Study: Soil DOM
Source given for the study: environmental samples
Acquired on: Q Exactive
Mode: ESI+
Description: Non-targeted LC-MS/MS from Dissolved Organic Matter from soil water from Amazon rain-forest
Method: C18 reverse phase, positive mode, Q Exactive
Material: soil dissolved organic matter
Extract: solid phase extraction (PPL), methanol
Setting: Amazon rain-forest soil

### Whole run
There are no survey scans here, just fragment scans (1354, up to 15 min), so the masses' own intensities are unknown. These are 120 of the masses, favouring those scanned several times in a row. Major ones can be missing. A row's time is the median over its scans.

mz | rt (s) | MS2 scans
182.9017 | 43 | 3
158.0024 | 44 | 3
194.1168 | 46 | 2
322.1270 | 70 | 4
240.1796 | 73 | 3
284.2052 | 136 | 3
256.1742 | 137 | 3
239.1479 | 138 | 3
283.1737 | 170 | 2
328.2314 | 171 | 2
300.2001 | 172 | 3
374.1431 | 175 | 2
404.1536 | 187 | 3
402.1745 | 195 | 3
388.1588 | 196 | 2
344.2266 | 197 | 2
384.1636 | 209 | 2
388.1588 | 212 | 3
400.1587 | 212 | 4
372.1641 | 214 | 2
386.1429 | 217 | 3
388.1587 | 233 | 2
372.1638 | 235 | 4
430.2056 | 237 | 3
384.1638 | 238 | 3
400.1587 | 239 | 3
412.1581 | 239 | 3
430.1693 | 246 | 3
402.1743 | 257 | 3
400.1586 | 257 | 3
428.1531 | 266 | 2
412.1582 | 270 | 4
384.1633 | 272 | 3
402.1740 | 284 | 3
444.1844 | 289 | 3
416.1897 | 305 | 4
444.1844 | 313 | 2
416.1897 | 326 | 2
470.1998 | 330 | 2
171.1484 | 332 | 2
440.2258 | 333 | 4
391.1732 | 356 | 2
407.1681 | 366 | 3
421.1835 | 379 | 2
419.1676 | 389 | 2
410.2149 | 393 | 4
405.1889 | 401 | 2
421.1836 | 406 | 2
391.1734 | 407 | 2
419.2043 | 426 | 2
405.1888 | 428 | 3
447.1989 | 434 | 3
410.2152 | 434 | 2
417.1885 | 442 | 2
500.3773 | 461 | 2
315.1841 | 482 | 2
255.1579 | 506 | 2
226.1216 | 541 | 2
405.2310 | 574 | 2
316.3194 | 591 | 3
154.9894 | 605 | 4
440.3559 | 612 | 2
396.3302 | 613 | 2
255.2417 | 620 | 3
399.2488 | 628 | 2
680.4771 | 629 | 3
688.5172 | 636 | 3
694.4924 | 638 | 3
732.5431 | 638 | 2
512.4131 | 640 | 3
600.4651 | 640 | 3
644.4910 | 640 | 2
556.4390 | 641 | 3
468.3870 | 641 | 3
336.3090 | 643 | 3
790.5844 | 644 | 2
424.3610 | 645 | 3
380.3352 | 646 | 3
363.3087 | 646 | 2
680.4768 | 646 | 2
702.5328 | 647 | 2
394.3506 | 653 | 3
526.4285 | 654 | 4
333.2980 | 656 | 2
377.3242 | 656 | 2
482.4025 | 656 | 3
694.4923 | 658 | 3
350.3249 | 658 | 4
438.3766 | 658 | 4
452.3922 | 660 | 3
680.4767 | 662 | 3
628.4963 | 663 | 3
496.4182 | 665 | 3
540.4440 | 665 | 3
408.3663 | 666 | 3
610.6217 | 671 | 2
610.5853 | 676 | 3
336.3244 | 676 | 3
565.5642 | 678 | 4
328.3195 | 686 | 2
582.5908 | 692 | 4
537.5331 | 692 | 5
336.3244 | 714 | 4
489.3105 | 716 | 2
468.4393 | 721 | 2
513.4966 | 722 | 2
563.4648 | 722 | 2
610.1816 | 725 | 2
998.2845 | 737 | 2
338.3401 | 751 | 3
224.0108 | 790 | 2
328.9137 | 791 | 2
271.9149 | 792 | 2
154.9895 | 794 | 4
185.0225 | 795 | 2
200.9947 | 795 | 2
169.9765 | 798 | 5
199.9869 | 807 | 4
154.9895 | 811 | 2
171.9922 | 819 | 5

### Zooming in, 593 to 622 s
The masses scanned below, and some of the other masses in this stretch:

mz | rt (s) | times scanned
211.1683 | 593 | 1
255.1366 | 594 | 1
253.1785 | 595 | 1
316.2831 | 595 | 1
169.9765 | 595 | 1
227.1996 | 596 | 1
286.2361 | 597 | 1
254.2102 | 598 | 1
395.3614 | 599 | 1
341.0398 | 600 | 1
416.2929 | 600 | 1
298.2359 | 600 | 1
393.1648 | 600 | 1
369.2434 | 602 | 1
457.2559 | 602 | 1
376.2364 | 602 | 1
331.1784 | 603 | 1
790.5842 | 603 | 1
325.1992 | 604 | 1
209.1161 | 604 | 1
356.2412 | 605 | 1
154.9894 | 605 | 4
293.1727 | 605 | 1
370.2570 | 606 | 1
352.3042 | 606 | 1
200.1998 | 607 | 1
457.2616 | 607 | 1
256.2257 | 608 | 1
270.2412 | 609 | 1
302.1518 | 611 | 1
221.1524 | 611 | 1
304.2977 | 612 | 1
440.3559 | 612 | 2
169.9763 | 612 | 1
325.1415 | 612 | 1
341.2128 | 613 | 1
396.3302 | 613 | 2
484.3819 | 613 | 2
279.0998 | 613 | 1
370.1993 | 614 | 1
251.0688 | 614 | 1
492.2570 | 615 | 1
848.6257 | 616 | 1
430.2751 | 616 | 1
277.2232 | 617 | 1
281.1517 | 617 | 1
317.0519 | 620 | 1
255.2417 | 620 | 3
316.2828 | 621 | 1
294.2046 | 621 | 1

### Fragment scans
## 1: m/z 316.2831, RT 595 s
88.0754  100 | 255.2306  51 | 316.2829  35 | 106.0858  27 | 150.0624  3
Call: [M+H]+ of C18H37NO3; probably N,N-bis(2-hydroxyethyl)tetradecanamide, CCCCCCCCCCCCCC(=O)N(CCO)CCO or a near isomer. Class: Fatty Acyls.

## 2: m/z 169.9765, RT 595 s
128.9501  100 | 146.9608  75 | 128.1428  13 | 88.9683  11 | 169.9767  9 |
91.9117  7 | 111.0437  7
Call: Reads as inorganic or metal-containing ion.

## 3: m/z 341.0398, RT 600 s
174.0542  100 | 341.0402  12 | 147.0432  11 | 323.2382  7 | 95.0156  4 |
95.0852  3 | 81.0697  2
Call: Candidate ion formulas, none certain: C17H13N2O2S2+ 0.50. If right, neutral C17H12N2O2S2, [M+H]+. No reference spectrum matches.

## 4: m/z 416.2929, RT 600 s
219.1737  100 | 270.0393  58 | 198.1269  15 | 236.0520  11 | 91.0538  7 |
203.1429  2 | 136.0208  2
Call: [M+H]+ of C29H37NO; best candidate, uncertain: 2,6-ditert-butyl-4-[(dibenzylamino)methyl]phenol, CC(C)(C)c1cc(CN(Cc2ccccc2)Cc2ccccc2)cc(C(C)(C)C)c1O.
Structure candidates for C29H37NO [M+H]+, most likely first: 2,6-ditert-butyl-4-[(dibenzylamino)methyl]phenol, CC(C)(C)c1cc(CN(Cc2ccccc2)Cc2ccccc2)cc(C(C)(C)C)c1O, p=50%; other, p=50%

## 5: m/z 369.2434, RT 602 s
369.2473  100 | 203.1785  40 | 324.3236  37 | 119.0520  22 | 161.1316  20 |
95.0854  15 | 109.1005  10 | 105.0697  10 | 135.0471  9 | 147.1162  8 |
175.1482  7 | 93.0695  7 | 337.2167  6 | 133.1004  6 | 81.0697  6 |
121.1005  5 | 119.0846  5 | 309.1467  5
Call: Losses from the precursor: CH4O to 337.2167. Low-mass fragments fit 161.1316 C12H17+, 147.1162 C11H15+, 109.1005 C8H13+, 105.0697 C8H9+, 95.0854 C7H11+. Formula: undetermined. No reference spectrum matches.

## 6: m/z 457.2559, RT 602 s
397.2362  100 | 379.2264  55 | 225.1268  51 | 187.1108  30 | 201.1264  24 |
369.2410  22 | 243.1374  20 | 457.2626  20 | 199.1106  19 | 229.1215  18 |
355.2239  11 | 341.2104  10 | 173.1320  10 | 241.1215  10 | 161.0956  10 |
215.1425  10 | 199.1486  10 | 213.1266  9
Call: Ion formula C27H37O6+; adduct and structure open.

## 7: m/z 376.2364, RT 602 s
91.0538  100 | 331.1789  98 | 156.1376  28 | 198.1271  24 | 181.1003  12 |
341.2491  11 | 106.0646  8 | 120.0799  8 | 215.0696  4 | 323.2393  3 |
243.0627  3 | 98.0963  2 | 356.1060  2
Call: Tentative composition C24H30N3O+.

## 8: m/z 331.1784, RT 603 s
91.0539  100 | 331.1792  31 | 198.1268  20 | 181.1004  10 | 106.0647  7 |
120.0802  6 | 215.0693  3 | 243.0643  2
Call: Ion C22H23N2O+, likely [M+H]+ of C22H22N2O; structure open.

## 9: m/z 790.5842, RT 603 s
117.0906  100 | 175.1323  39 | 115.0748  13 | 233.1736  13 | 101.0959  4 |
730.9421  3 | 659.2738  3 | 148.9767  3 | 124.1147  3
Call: Likely CC(O)COC(C)COC(C)COC(C)COC(C)COC(C)COC(C)COC(C)COC(C)COC(C)COC(C)COC(C)COC(C)CO (C39H80O14, [M+NH4]+). Class: Organooxygen compounds.
Structure candidates for C39H80O14 [M+NH4]+, most likely first: CC(O)COC(C)COC(C)COC(C)COC(C)COC(C)COC(C)COC(C)COC(C)COC(C)COC(C)COC(C)COC(C)CO, p=75%; other, p=25%

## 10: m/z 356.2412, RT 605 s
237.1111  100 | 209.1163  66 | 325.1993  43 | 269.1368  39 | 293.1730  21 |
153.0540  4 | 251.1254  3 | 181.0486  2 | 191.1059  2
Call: Losses from the precursor: CH5N to 325.1993. Tentative composition C19H34NO5+. Another ion of the same compound would help confirm this.

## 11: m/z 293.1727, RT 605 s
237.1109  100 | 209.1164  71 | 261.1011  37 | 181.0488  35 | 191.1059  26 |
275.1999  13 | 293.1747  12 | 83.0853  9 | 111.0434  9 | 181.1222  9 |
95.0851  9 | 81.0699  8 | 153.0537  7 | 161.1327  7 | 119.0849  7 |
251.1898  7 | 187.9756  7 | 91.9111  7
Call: Losses from the precursor: C4H8 to 237.1109. Ion C17H25O4+, likely [M+H]+ of C17H24O4; structure open.

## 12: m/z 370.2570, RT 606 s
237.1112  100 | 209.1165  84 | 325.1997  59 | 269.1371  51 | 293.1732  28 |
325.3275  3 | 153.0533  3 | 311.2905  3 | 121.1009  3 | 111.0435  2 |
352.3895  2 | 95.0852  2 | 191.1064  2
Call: Losses from the precursor: C2H7N to 325.1997. Tentative composition C20H36NO5+.

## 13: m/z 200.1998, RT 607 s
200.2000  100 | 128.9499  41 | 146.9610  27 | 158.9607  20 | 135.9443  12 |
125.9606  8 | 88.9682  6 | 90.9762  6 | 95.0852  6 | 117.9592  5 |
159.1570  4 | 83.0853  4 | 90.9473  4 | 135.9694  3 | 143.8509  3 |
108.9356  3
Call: Tentative composition C12H26NO+. Much of the strong signal is not assigned to this ion.

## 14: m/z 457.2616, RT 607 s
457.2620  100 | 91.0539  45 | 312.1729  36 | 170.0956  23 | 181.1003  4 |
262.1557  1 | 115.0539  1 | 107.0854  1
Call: Low-mass fragments fit 170.0956 C12H12N+, 91.0539 C7H7+. Possible markers: 91.0539 (benzyl or tropylium). Candidate ion formulas, none certain: C33H33N2+ 0.85. If right, neutral C33H32N2, [M+H]+. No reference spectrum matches.

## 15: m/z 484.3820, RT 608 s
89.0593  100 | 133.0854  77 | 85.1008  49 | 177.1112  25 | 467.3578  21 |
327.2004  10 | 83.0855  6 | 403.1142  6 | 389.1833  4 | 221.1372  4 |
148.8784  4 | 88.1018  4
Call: Tentatively CCCCCCCCCCOCCOCCOCCOCCOCCOCCOCCO or a related isomer (C24H50O8, [M+NH4]+). Class: Organooxygen compounds.

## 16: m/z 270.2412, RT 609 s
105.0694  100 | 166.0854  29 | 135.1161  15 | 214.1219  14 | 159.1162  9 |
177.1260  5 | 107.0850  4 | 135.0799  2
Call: Tentative composition C16H32NO2+.

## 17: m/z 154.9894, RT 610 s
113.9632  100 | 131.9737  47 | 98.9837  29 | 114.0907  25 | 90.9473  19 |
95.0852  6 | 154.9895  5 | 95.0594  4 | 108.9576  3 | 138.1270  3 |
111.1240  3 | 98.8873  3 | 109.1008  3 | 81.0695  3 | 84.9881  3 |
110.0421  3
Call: Reads as inorganic or metal-containing ion.

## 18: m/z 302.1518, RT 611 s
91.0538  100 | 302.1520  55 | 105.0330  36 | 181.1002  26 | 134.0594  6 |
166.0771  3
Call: Ion formula C21H20NO+; adduct and structure open. Class: Benzene and substituted derivatives.

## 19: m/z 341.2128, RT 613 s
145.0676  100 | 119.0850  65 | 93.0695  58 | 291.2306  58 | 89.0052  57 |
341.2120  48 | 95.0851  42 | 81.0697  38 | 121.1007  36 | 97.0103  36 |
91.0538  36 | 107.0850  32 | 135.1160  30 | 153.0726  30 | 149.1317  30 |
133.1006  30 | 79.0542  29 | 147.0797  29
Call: Tentative composition C19H33O3S+.

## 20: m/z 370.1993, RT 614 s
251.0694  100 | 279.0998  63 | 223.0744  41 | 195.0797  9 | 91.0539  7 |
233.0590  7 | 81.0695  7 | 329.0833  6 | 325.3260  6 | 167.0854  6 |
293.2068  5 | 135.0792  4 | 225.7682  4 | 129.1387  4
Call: Tentative composition C22H28NO4+. Much of the strong signal is not assigned to this ion.

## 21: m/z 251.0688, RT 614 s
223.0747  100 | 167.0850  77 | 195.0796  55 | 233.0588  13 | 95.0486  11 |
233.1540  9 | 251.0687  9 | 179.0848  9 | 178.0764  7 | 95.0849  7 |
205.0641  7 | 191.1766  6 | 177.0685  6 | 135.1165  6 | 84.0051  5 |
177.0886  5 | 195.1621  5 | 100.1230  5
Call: Ion formula C16H11O3+; adduct and structure open.

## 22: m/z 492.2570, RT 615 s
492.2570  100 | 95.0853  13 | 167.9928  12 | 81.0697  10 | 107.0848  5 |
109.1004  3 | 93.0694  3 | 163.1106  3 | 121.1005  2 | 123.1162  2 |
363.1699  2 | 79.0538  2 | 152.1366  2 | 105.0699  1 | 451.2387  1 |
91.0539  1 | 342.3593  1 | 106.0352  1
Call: Ion formula C26H38NO8+; adduct and structure open.

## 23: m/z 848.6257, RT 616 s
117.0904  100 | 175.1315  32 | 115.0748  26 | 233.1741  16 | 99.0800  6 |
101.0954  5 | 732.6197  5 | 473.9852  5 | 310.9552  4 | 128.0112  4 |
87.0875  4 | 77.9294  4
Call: Likely CC(O)COC(C)COC(C)COC(C)COC(C)COC(C)COC(C)COC(C)COC(C)COC(C)COC(C)COC(C)COC(C)COC(C)CO (C42H86O15, [M+NH4]+).
Structure candidates for C42H86O15 [M+NH4]+, most likely first: CC(O)COC(C)COC(C)COC(C)COC(C)COC(C)COC(C)COC(C)COC(C)COC(C)COC(C)COC(C)COC(C)COC(C)CO, p=77%; other, p=23%

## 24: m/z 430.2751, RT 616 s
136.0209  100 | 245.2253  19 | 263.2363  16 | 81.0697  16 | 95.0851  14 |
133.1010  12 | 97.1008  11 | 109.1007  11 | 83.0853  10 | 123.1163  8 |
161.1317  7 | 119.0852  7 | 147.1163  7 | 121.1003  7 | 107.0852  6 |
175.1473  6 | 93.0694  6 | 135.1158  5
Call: Low-mass fragments fit 133.1010 C10H13+, 109.1007 C8H13+, 97.1008 C7H13+, 95.0851 C7H11+, 81.0697 C6H9+. Candidate ion formulas, none certain: C26H40NO2S+ 0.89. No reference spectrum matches.

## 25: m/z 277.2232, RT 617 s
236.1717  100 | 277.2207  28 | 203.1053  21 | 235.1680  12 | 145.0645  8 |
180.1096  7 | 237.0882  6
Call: Ion formula C15H30N2NaO+; adduct and structure open. Another ion of the same compound would help confirm this. Much of the strong signal is not assigned to this ion.

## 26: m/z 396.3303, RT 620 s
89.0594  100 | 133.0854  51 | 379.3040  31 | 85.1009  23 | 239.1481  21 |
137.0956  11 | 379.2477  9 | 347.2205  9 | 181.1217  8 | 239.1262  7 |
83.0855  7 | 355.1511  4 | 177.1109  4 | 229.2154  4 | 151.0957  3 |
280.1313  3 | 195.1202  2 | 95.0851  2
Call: Ion C20H46NO6+, likely [M+NH4]+ of C20H42O6; structure open. Class: Organooxygen compounds.
Structure candidates for C20H42O6 [M+NH4]+, most likely first: 2-[2-[2-[2-(2-decoxyethoxy)ethoxy]ethoxy]ethoxy]ethanol, CCCCCCCCCCOCCOCCOCCOCCOCCO, p=52%; CCCCC(C)CCCCOCCOCCOCCOCCOCCO, p=6%; CCCCCCC(C)CCOCCOCCOCCOCCOCCO, p=5%; CC(C)CCCCCCCOCCOCCOCCOCCOCCO, p=4%; CCCCCC(C)CCCOCCOCCOCCOCCOCCO, p=4%; other, p=29%

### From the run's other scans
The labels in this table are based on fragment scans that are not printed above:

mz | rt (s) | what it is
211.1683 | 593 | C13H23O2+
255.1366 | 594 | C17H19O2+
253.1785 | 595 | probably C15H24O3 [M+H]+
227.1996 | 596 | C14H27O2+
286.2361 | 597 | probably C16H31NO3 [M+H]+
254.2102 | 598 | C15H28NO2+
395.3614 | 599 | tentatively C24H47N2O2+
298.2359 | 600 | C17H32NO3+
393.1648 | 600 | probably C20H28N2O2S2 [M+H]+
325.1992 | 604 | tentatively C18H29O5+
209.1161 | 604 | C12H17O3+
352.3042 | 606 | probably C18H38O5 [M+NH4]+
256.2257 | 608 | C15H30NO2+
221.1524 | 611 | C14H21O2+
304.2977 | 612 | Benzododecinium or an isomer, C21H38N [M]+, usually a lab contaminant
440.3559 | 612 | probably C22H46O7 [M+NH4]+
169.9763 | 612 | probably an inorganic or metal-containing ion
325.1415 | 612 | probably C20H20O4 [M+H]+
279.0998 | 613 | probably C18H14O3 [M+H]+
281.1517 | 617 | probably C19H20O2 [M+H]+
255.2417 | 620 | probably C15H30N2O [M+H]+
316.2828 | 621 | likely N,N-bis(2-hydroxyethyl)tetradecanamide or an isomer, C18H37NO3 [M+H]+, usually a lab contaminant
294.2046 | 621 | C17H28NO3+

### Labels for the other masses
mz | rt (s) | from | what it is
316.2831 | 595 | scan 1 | likely N,N-bis(2-hydroxyethyl)tetradecanamide or an isomer, C18H37NO3 [M+H]+, usually a lab contaminant
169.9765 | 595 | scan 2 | probably an inorganic or metal-containing ion
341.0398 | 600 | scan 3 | unknown
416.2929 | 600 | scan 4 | tentatively 2,6-ditert-butyl-4-[(dibenzylamino)methyl]phenol, C29H37NO [M+H]+, usually a lab contaminant
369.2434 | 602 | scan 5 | unknown
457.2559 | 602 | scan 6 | C27H37O6+
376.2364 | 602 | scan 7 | tentatively C24H30N3O+
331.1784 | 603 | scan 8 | probably C22H22N2O [M+H]+
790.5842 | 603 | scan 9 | likely CC(O)COC(C)COC(C)COC(C)COC(C)COC(C)COC(C)COC(C)COC(C)COC(C)COC(C)COC(C)COC(C)CO, C39H80O14 [M+NH4]+, usually a lab contaminant
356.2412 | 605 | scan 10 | tentatively C19H34NO5+
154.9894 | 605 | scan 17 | probably an inorganic or metal-containing ion
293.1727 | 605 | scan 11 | probably C17H24O4 [M+H]+
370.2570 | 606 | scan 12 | tentatively C20H36NO5+
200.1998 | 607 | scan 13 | tentatively C12H26NO+ (the spectrum may be mixed)
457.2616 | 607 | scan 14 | unknown
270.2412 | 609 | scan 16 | tentatively C16H32NO2+
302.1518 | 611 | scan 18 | C21H20NO+
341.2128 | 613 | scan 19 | tentatively C19H33O3S+
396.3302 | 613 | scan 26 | probably C20H42O6 [M+NH4]+
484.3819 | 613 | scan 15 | tentatively CCCCCCCCCCOCCOCCOCCOCCOCCOCCOCCO or an isomer, C24H50O8 [M+NH4]+, usually a lab contaminant
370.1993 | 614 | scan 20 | tentatively C22H28NO4+ (the spectrum may be mixed)
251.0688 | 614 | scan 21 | C16H11O3+
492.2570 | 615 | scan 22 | C26H38NO8+
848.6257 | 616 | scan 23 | likely CC(O)COC(C)COC(C)COC(C)COC(C)COC(C)COC(C)COC(C)COC(C)COC(C)COC(C)COC(C)COC(C)COC(C)CO, C42H86O15 [M+NH4]+, usually a lab contaminant
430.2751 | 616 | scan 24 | unknown
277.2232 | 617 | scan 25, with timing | probably [M+Na]+ of the molecule that gives 255.2417 (C15H30N2O)
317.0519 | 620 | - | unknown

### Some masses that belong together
- At 620 s, 2 masses probably come from one molecule, C15H30N2O: 255.2417 [M+H]+ and 277.2232 [M+Na]+.